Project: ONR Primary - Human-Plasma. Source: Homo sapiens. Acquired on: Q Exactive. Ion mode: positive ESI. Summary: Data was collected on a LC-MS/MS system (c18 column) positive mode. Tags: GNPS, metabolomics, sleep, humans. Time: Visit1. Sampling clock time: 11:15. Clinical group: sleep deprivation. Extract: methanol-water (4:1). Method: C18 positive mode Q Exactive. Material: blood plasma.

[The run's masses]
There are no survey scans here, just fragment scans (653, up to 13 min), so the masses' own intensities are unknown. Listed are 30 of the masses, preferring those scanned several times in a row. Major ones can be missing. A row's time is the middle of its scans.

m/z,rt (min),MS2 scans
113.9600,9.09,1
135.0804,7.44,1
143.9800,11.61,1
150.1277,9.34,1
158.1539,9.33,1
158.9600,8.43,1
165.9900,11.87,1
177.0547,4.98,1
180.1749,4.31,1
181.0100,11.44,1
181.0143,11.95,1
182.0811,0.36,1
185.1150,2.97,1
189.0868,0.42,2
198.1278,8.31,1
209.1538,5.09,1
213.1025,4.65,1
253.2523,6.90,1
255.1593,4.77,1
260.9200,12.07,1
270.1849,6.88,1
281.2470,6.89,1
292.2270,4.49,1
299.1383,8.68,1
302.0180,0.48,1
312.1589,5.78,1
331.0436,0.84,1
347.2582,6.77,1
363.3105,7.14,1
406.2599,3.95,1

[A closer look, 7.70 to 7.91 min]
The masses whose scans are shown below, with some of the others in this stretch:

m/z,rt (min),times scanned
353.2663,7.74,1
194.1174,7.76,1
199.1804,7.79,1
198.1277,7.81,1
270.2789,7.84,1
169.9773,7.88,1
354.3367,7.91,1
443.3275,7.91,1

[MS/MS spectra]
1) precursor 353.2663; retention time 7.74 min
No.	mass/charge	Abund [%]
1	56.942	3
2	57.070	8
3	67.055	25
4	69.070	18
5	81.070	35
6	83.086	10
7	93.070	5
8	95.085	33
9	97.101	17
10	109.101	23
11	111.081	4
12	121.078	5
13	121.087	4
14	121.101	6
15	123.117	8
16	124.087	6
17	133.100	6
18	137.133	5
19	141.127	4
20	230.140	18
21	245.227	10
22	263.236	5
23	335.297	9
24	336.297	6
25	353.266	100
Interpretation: Ion formula probably C19H38NaO4+. Confidence 0.64.
Peak formulas, by exact mass:
  m/z 57.070 C4H9+
  m/z 67.055 C5H7+
  m/z 69.070 C5H9+
  m/z 81.070 C6H9+
  m/z 83.086 C6H11+
  m/z 93.070 C7H9+
  m/z 95.085 C7H11+
  m/z 97.101 C7H13+
  m/z 109.101 C8H13+
  m/z 111.081 C7H11O+
  m/z 121.087 C5H13O3+
  m/z 121.101 C9H13+
  m/z 123.117 C9H15+
  m/z 133.100 C10H13+
  m/z 137.133 C10H17+
  m/z 141.127 C9H17O+
  m/z 245.227 C18H29+
  m/z 263.236 C18H31O+
  m/z 353.266 precursor

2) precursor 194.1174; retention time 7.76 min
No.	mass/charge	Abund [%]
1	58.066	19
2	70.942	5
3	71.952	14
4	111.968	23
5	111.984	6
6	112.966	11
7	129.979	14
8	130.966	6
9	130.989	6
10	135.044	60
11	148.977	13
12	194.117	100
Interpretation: Tentatively (4-carboxyphenyl)methyl-trimethylazanium, C[N+](C)(C)Cc1ccc(C(=O)O)cc1 (C11H16NO2, [M]+).

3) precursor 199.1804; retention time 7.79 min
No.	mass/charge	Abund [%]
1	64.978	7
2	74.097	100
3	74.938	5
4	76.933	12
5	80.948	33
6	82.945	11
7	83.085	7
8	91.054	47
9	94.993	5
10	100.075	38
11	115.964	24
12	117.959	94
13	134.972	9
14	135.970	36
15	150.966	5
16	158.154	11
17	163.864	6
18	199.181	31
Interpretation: The ion is C11H23N2O+. This scan alone may not settle the call.

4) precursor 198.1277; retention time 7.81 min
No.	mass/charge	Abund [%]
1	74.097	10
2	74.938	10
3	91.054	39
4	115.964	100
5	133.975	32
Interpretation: The ion is C14H16N+. Much of the strong signal is not assigned to this ion.

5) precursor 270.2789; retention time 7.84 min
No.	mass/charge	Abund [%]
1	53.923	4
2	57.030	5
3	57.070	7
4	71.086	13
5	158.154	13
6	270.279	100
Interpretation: Likely formula C17H35NO ([M+H]+, ion C17H36NO+). Confidence 0.90.
Peak formulas, by exact mass:
  m/z 57.070 C4H9+
  m/z 71.086 C5H11+
  m/z 158.154 C9H20NO+
  m/z 270.279 precursor

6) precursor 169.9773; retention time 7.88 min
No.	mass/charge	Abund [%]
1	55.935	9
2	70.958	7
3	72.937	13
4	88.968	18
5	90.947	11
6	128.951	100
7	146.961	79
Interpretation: Reads as inorganic or metal-containing ion. Confidence 0.80.

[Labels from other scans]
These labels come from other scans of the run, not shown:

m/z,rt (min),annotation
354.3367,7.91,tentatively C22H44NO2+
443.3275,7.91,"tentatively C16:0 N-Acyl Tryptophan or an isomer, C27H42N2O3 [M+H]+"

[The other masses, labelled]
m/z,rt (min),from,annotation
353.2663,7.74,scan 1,tentatively C19H38NaO4+
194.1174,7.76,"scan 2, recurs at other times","tentatively (4-carboxyphenyl)methyl-trimethylazanium, C11H16NO2 [M]+, usually a lab contaminant (perhaps background, or a peak's tail)"
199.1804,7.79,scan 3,probably C11H23N2O+
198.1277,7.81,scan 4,probably C14H16N+ (the spectrum may be mixed)
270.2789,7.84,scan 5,probably C17H35NO [M+H]+
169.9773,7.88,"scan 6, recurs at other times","probably an inorganic or metal-containing ion (perhaps background, or a peak's tail)"